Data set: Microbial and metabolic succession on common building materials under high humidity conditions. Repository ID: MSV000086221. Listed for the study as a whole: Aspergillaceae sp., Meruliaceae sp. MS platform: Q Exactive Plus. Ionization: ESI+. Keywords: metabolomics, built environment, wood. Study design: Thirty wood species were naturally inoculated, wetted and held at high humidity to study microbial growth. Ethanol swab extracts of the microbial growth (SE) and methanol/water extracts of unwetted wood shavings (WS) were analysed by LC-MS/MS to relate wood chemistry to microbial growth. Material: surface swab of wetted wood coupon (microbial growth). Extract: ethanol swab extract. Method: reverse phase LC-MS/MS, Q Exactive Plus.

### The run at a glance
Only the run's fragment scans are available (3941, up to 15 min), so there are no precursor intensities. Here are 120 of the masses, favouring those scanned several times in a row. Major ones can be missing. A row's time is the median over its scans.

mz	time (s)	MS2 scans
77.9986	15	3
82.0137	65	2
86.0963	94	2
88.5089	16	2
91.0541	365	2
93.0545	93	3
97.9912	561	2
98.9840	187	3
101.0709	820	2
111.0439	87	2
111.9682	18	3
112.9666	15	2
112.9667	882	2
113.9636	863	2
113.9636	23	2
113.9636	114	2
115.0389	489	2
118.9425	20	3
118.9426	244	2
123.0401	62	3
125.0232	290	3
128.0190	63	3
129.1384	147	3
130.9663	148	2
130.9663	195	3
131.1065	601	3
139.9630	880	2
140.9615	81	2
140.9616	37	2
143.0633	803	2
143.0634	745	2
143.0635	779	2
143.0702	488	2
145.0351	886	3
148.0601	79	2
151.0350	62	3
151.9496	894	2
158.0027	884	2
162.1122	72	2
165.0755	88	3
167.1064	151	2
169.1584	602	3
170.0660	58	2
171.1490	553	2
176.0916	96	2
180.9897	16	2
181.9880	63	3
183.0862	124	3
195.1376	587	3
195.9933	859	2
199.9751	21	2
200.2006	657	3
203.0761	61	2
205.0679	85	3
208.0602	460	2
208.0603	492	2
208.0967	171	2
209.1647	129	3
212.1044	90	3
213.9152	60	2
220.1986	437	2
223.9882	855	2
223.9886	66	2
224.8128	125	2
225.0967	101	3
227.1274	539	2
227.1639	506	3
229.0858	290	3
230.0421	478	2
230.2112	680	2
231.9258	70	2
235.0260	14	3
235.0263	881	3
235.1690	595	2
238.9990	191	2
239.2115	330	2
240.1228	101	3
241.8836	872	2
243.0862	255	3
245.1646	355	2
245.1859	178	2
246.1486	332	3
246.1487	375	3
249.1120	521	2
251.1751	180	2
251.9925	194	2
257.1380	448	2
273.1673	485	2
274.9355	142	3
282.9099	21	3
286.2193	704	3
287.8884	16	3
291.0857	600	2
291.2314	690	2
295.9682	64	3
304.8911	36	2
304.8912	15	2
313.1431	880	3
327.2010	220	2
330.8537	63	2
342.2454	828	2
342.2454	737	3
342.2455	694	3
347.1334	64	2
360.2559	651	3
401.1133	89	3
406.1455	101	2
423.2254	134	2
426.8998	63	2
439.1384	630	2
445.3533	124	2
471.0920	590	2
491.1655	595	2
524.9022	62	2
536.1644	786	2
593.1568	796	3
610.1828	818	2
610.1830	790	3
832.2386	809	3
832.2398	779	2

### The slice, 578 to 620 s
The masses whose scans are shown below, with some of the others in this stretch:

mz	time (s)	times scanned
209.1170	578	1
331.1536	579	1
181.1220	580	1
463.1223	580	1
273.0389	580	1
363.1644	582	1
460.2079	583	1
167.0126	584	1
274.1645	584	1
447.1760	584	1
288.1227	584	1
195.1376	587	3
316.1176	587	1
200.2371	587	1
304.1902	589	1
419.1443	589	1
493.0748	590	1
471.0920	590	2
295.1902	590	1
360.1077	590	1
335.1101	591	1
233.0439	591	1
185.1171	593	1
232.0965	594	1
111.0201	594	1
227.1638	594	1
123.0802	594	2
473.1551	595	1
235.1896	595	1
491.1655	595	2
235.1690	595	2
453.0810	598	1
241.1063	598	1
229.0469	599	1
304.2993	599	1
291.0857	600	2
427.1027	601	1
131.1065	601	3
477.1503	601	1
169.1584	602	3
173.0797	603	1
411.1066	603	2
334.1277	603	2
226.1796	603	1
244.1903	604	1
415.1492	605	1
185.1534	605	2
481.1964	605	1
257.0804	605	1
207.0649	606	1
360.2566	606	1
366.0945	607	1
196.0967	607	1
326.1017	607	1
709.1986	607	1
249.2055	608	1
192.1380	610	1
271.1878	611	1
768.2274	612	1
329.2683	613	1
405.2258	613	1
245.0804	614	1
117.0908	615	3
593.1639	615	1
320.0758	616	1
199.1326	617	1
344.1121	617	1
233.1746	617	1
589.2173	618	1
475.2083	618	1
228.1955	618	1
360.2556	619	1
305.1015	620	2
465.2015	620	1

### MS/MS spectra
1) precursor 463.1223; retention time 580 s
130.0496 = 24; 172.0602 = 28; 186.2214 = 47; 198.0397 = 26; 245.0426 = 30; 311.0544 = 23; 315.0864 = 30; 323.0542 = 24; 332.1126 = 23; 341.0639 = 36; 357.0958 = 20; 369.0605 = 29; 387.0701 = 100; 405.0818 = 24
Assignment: Composition C22H23O11+; not identified further.
Peak formulas, by exact mass:
  311.0544 C17H11O6+
  315.0864 C17H15O6+
  341.0639 C18H13O7+
  357.0958 C19H17O7+
  369.0605 C19H13O8+
  387.0701 C19H15O9+ loss of C3H8O2
  405.0818 C19H17O10+ loss of C3H6O

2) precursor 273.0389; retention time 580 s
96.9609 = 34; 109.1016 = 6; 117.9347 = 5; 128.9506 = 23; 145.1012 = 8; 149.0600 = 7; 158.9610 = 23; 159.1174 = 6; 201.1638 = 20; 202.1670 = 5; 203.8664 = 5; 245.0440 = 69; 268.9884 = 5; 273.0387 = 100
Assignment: Ion formula probably C14H9O6+.

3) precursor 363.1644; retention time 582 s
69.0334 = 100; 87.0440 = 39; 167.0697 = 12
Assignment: Ion formula probably C16H27O9+.
Peak formulas, by exact mass:
  69.0334 C4H5O+
  87.0440 C4H7O2+
  167.0697 C9H11O3+

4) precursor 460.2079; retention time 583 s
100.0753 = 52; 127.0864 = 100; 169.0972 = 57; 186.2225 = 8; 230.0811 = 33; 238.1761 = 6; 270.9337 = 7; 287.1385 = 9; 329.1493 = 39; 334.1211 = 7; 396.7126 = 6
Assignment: Ranked ion formulas (unconfirmed): C23H30N3O7+, score 0.73. The first would be C23H29N3O7 as [M+H]+. Assuming C23H30N3O7+: assigned product ions: 329.1493 C18H21N2O4+, 287.1385 C16H19N2O3+, 230.0811 C13H12NO3+, 169.0972 C8H13N2O2+, 127.0864 C6H11N2O+, 100.0753 C5H10NO+.

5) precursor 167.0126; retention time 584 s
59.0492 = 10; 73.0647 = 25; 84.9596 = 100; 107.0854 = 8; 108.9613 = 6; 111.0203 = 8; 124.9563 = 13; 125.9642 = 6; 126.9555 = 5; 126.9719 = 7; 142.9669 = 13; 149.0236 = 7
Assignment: Small ions: 59.0492 C3H7O+.

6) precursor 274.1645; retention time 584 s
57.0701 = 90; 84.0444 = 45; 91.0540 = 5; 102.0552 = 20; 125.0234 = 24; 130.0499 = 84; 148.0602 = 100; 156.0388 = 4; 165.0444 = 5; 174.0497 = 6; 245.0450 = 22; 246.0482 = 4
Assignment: Likely formula C13H23NO5 ([M+H]+, ion C13H24NO5+).
Structure candidates for C13H23NO5 [M+H]+, most likely first:
  2-(2-propylpentanoylamino)pentanedioic acid, CCCC(CCC)C(=O)NC(CCC(=O)O)C(=O)O, p=23%
  2-(2-ethylhexanoylamino)pentanedioic acid, CCCCC(CC)C(=O)NC(CCC(=O)O)C(=O)O, p=6%
  Glu-C8:0, CCCCCCCC(=O)NC(CCC(=O)O)C(=O)O, p=4%
  other, p=67%
Peak formulas, by exact mass:
  57.0701 C4H9+
  84.0444 C4H6NO+
  91.0540 C7H7+
  102.0552 C4H8NO2+
  125.0234 C6H5O3+
  130.0499 C5H8NO3+
  148.0602 C5H10NO4+

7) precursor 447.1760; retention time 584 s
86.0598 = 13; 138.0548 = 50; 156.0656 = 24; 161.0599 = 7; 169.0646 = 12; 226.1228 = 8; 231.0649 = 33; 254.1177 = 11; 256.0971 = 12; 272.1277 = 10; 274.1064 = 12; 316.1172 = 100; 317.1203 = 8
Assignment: Ion formula probably C22H27N2O8+.
Peak formulas, by exact mass:
  86.0598 C4H8NO+
  138.0548 C7H8NO2+
  156.0656 C7H10NO3+
  161.0599 C10H9O2+
  169.0646 C12H9O+
  226.1228 C15H16NO+
  231.0649 C13H11O4+
  254.1177 C16H16NO2+
  256.0971 C15H14NO3+
  272.1277 C16H18NO3+
  274.1064 C15H16NO4+
  316.1172 C17H18NO5+

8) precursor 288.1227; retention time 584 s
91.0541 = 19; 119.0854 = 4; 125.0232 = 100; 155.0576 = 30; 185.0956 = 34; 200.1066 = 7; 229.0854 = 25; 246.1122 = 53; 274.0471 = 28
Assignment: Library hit: Pyrophen; C16H17NO4; [M+H]+; COc1cc(C(Cc2ccccc2)NC(C)=O)oc(=O)c1.
Peak formulas, by exact mass:
  91.0541 C7H7+ benzyl/tropylium
  125.0232 C6H5O3+ (*c1cc(OC)cc(=O)o1)
  155.0576 C7H9NO3+•
  185.0956 C13H13O+
  200.1066 C13H14NO+ loss of C3H4O3
  229.0854 C14H13O3+ (*C(Cc1ccccc1)c1cc(OC)cc(=O)o1)
  246.1122 C14H16NO3+ loss of C2H2O

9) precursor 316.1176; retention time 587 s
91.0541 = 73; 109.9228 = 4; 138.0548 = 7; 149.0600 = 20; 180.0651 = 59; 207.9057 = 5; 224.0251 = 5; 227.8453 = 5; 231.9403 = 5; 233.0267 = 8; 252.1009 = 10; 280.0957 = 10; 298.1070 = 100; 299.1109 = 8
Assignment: Composition C17H18NO5+; not identified further.
Peak formulas, by exact mass:
  91.0541 C7H7+
  138.0548 C7H8NO2+
  149.0600 C9H9O2+
  180.0651 C9H10NO3+
  252.1009 C16H14NO2+ loss of CH2O2 + H2O
  280.0957 C17H14NO3+ loss of 2 H2O
  298.1070 C17H16NO4+ loss of H2O

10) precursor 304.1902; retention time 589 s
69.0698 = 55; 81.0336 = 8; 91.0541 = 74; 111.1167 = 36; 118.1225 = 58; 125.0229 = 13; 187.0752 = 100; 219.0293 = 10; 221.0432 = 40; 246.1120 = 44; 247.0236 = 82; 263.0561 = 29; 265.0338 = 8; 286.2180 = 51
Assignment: Ion formula probably C18H26NO3+.
Peak formulas, by exact mass:
  69.0698 C5H9+
  81.0336 C5H5O+
  91.0541 C7H7+
  111.1167 C8H15+
  118.1225 C6H16NO+
  125.0229 C6H5O3+
  187.0752 C12H11O2+
  246.1120 C14H16NO3+ loss of C4H10

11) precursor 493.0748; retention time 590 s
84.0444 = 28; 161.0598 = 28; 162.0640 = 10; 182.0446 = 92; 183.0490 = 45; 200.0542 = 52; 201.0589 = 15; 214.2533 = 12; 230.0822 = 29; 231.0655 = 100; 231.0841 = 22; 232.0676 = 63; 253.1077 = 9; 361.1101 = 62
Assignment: Small ions: 84.0444 C4H6NO+. Possible markers: 84.0444 (glutamate or glutamine fragment).

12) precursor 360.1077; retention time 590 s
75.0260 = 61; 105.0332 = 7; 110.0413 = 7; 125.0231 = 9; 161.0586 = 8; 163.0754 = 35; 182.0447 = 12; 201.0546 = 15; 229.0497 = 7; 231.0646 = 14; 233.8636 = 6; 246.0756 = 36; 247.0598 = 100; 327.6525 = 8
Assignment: Neutral losses: C5H7NO3 to 231.0646. Small ions: 125.0231 C6H5O3+.

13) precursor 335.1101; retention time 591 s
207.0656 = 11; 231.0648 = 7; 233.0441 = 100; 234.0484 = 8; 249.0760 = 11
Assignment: Ranked ion formulas (unconfirmed): C15H20NaO7+, score 0.60. The first would be C15H20O7 as [M+Na]+. Assuming C15H20NaO7+: assigned ions: 249.0760 C13H13O5+, 233.0441 C12H9O5+, 231.0648 C13H11O4+, 207.0656 C11H11O4+.

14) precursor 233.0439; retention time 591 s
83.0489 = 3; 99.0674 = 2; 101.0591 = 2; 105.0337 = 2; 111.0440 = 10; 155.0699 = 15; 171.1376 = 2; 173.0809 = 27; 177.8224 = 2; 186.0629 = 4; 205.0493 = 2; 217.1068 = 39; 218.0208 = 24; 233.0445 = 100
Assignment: Likely formula C12H8O5 ([M+H]+, ion C12H9O5+).

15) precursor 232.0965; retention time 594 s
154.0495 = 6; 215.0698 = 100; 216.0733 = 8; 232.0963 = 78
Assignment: Ion formula probably C13H14NO3+.
Peak formulas, by exact mass:
  154.0495 C7H8NO3+ loss of C6H6
  215.0698 C13H11O3+ loss of NH3
  232.0963 C13H14NO3+ (precursor)

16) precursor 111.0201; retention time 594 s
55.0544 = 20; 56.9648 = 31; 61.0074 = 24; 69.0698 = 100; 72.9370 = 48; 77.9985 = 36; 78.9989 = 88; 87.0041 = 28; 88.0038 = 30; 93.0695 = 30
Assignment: No confident match or formula.

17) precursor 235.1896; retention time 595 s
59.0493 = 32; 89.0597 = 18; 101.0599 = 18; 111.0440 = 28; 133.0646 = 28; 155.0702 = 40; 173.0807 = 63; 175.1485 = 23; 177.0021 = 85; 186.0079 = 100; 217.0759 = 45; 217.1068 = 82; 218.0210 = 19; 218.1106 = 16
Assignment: Small ions: 89.0597 C4H9O2+, 59.0493 C3H7O+. Possible markers: 89.0597 (polyethylene glycol unit).

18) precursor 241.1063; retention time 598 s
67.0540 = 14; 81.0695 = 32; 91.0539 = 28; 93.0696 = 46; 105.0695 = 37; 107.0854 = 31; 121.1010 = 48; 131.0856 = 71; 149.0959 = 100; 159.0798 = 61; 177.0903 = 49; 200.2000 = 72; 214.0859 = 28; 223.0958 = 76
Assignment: Likely formula C12H16O5 ([M+H]+, ion C12H17O5+).
Peak formulas, by exact mass:
  67.0540 C5H7+
  81.0695 C6H9+
  91.0539 C7H7+
  93.0696 C7H9+
  105.0695 C8H9+
  107.0854 C8H11+
  121.1010 C9H13+
  131.0856 C10H11+
  149.0959 C10H13O+ loss of C2H4O4
  159.0798 C11H11O+
  177.0903 C11H13O2+ loss of CH2O2 + H2O
  223.0958 C12H15O4+ loss of H2O

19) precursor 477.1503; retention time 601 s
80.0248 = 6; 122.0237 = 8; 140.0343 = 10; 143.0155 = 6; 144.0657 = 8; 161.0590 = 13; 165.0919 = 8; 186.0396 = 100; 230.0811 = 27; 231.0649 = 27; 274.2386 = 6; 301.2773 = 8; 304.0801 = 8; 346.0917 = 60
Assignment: Small ions: 144.0657 C6H10NO3+, 140.0343 C6H6NO3+.

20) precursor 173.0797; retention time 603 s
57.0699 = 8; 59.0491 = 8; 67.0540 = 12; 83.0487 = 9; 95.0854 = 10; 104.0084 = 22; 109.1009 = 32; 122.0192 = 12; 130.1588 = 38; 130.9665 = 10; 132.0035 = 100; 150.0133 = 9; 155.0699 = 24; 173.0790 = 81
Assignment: Neutral losses: H2O to 155.0699. Small ions: 155.0699 C8H11O3+, 95.0854 C7H11+, 67.0540 C5H7+, 59.0491 C3H7O+, 57.0699 C4H9+.

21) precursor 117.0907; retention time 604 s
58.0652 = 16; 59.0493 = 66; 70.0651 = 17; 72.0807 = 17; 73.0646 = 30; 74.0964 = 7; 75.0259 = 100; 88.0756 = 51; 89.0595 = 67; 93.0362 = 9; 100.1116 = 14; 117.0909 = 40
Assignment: Possibly a dimer of the ion at 59.0493. Neutral losses: C2H4 to 89.0595. Small ions: 89.0595 C4H9O2+, 88.0756 C4H10NO+, 73.0646 C4H9O+, 72.0807 C4H10N+, 70.0651 C4H8N+, 59.0493 C3H7O+, 58.0652 C3H8N+. Possible markers: 89.0595 (polyethylene glycol unit), 70.0651 (proline immonium).

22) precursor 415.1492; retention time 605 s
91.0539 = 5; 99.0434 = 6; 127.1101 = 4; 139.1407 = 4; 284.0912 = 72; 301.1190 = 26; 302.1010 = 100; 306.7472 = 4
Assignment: Ranked ion formulas (unconfirmed): C21H23N2O7+, score 0.65. The first would be C21H22N2O7 as [M+H]+. Assuming C21H23N2O7+: assigned product ions: 302.1010 C16H16NO5+, 301.1190 C16H17N2O4+, 284.0912 C16H14NO4+, 99.0434 C5H7O2+, 91.0539 C7H7+.

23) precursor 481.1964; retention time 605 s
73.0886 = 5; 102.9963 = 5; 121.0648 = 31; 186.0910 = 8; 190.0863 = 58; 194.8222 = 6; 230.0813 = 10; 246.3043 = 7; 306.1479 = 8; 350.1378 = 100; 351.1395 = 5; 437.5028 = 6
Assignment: Ion formula probably C26H29N2O7+.
Peak formulas, by exact mass:
  121.0648 C8H9O+
  186.0910 C12H12NO+
  190.0863 C11H12NO2+
  230.0813 C13H12NO3+
  306.1479 C20H20NO2+
  350.1378 C21H20NO4+

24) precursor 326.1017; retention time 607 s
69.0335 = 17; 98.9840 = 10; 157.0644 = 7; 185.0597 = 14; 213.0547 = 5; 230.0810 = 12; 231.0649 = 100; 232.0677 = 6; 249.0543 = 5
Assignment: Ion formula probably C18H16NO5+.
Structure candidates, most likely first:
  Pestalamide A, CC(CC(=O)NC(=O)c1coc(Cc2ccccc2)cc1=O)C(=O)O as [M+H-H2O]+, p=12%
  O=C1CCC(O)=C1NC(=O)c1coc(Cc2ccccc2)cc1=O as [M+H]+ (in silico), p=7%
  other, p=81%
Peak formulas, by exact mass:
  69.0335 C4H5O+
  157.0644 C11H9O+
  185.0597 C12H9O2+
  213.0547 C13H9O3+
  230.0810 C13H12NO3+ loss of C5H4O2
  231.0649 C13H11O4+ loss of C5H5NO
  249.0543 C16H9O3+ loss of C2H7NO2

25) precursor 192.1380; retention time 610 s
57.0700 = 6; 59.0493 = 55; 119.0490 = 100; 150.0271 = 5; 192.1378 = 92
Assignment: Composition C12H18NO+; not identified further.
Peak formulas, by exact mass:
  57.0700 C4H9+
  59.0493 C3H7O+
  119.0490 C8H7O+ loss of C4H11N
  192.1378 C12H18NO+ (precursor)

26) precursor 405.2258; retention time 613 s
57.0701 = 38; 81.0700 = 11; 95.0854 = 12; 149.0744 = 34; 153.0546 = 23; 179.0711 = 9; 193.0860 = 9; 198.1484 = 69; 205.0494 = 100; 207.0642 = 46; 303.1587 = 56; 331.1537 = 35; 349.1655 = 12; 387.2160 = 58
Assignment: Likely formula C23H32O6 ([M+H]+, ion C23H33O6+).
Peak formulas, by exact mass:
  57.0701 C4H9+
  81.0700 C6H9+
  95.0854 C7H11+
  153.0546 C8H9O3+
  193.0860 C11H13O3+
  205.0494 C11H9O4+
  207.0642 C11H11O4+
  303.1587 C18H23O4+
  331.1537 C19H23O5+ loss of C4H10O
  349.1655 C19H25O6+ loss of C4H8
  387.2160 C23H31O5+ loss of H2O

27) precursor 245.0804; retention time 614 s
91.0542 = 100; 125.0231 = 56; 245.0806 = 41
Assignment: Composition C14H13O4+; not identified further.
Peak formulas, by exact mass:
  91.0542 C7H7+
  125.0231 C6H5O3+
  245.0806 C14H13O4+ (precursor)

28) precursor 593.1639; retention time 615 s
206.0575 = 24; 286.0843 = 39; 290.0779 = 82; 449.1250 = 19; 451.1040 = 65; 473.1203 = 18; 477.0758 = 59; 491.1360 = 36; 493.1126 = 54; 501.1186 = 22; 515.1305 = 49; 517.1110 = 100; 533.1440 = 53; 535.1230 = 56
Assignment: Likely formula C31H28O12 ([M+H]+, ion C31H29O12+). Class: Naphthopyrans.
Structure candidates for C31H28O12 [M+H]+, most likely first:
  aurasperone C, COc1cc(OC)c2c(O)c3c(c(-c4c(O)cc5cc6c(c(O)c5c4OC)C(=O)CC(C)(O)O6)c2c1)OC(C)(O)CC3=O, p=43%
  other, p=57%
Peak formulas, by exact mass:
  206.0575 C11H10O4+•
  286.0843 C16H14O5+•
  290.0779 C15H14O6+•
  493.1126 C26H21O10+
  501.1186 C28H21O9+ loss of C3H8O3
  517.1110 C28H21O10+ loss of C3H8O2
  533.1440 C29H25O10+ loss of C2H4O2
  535.1230 C28H23O11+ loss of C3H6O

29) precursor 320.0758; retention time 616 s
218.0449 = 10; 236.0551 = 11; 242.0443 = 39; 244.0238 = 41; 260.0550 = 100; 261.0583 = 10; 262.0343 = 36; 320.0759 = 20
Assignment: Likely formula C15H13NO7 ([M+H]+, ion C15H14NO7+).
Peak formulas, by exact mass:
  218.0449 C11H8NO4+
  236.0551 C11H10NO5+ loss of C4H4O2
  242.0443 C13H8NO4+ loss of C2H6O3
  260.0550 C13H10NO5+ loss of C2H4O2
  262.0343 C12H8NO6+ loss of C3H6O
  320.0759 C15H14NO7+ (precursor)

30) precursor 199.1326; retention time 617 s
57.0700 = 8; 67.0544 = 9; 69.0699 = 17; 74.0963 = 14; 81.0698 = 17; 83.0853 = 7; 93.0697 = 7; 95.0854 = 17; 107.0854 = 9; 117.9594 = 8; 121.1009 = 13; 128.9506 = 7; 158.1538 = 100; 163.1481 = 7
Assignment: Ion formula probably C11H19O3+. Some main peaks are unassigned, so the spectrum may be mixed.

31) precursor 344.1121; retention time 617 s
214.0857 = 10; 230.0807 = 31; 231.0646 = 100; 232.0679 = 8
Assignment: Tentatively Pestalamide A, CC(CC(=O)NC(=O)c1coc(Cc2ccccc2)cc1=O)C(=O)O (C18H17NO6, [M+H]+).
Structure candidates for C18H17NO6 [M+H]+, most likely first:
  Pestalamide A, CC(CC(=O)NC(=O)c1coc(Cc2ccccc2)cc1=O)C(=O)O, p=52%
  CC(CC(=O)O)C(=O)NC(=O)c1coc(Cc2ccccc2)cc1=O (in silico), p=3%
  other, p=45%
Peak formulas, by exact mass:
  214.0857 C13H12NO2+
  230.0807 C13H12NO3+
  231.0646 C13H11O4+

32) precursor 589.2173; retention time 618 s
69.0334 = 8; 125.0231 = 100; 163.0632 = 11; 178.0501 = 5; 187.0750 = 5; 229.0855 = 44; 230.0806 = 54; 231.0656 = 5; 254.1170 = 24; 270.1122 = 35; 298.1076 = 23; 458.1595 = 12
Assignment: Small ions: 125.0231 C6H5O3+, 69.0334 C4H5O+. Ranked ion formulas (unconfirmed): C32H33N2O9+, score 0.25.

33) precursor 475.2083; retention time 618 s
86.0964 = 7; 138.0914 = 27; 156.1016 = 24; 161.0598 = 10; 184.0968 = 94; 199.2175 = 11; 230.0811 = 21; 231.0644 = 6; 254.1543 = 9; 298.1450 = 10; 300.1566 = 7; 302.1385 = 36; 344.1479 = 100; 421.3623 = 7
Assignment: Small ions: 156.1016 C8H14NO2+, 138.0914 C8H12NO+, 86.0964 C5H12N+. Ranked ion formulas (unconfirmed): C24H31N2O8+, score 0.12.

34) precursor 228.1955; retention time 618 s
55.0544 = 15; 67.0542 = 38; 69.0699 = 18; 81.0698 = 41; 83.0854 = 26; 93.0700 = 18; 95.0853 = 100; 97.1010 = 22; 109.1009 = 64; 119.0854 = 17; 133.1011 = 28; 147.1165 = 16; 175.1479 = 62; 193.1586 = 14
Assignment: Composition C13H26NO2+; not identified further. Class: Fatty Acyls.
Peak formulas, by exact mass:
  55.0544 C4H7+
  67.0542 C5H7+
  69.0699 C5H9+
  81.0698 C6H9+
  83.0854 C6H11+
  93.0700 C7H9+
  95.0853 C7H11+
  97.1010 C7H13+
  109.1009 C8H13+
  119.0854 C9H11+
  133.1011 C10H13+
  147.1165 C11H15+
  175.1479 C13H19+ loss of 2 H2O + NH3
  193.1586 C13H21O+ loss of H2O + NH3

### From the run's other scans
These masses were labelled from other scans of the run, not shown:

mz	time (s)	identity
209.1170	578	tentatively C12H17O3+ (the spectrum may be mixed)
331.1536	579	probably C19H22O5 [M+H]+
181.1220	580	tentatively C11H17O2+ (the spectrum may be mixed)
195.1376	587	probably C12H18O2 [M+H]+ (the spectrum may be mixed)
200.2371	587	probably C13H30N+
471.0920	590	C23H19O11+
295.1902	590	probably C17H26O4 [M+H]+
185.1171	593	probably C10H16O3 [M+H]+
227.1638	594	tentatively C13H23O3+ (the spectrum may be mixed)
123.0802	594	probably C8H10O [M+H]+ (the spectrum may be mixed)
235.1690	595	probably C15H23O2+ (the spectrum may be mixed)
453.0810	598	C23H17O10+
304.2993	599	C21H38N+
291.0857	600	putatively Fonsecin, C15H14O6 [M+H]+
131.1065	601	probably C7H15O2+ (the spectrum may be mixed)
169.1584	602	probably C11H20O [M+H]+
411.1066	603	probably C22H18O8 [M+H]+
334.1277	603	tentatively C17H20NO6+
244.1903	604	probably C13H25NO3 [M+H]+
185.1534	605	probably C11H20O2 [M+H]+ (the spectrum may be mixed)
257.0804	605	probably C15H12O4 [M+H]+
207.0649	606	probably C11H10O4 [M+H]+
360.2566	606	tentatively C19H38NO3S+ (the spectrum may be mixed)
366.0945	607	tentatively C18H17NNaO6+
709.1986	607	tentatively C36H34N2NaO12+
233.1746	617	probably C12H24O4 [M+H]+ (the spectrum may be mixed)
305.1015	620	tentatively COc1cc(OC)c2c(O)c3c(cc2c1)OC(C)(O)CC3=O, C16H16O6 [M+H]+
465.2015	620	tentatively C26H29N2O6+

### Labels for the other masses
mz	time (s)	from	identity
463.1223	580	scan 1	C22H23O11+
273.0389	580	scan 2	tentatively C14H9O6+
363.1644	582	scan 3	tentatively C16H27O9+
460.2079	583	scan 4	unknown
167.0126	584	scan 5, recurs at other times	unknown (perhaps background, or a peak's tail)
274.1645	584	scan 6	probably C13H23NO5 [M+H]+
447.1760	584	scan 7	tentatively C22H27N2O8+
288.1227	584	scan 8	putatively Pyrophen, C16H17NO4 [M+H]+
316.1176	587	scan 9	C17H18NO5+
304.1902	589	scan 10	tentatively C18H26NO3+
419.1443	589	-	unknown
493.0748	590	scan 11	unknown
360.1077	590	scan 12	unknown
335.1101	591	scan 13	unknown
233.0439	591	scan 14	probably C12H8O5 [M+H]+
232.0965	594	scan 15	tentatively C13H14NO3+
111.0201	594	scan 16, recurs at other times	unknown (perhaps background, or a peak's tail)
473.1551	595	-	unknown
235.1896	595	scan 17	unknown
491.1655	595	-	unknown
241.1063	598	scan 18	probably C12H16O5 [M+H]+
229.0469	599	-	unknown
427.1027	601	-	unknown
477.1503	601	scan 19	unknown
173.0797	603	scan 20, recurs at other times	unknown (perhaps background, or a peak's tail)
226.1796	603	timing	probably [M+H-H2O]+ of the molecule that gives 244.1903 (C13H25NO3)
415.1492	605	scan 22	unknown
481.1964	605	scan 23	tentatively C26H29N2O7+
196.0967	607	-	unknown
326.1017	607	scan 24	tentatively C18H16NO5+
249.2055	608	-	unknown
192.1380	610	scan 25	C12H18NO+
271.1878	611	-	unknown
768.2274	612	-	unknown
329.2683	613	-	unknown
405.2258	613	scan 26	probably C23H32O6 [M+H]+
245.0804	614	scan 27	C14H13O4+
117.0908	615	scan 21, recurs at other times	unknown (perhaps background, or a peak's tail)
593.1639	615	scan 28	probably C31H28O12 [M+H]+
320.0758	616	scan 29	probably C15H13NO7 [M+H]+
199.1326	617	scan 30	tentatively C11H19O3+ (the spectrum may be mixed)
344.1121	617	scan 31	tentatively Pestalamide A, C18H17NO6 [M+H]+
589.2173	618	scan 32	unknown
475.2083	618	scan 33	unknown
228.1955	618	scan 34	C13H26NO2+
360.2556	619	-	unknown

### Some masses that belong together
- At 604 s, 2 masses probably come from one molecule, C13H25NO3: 244.1903 [M+H]+ and 226.1796 [M+H-H2O]+.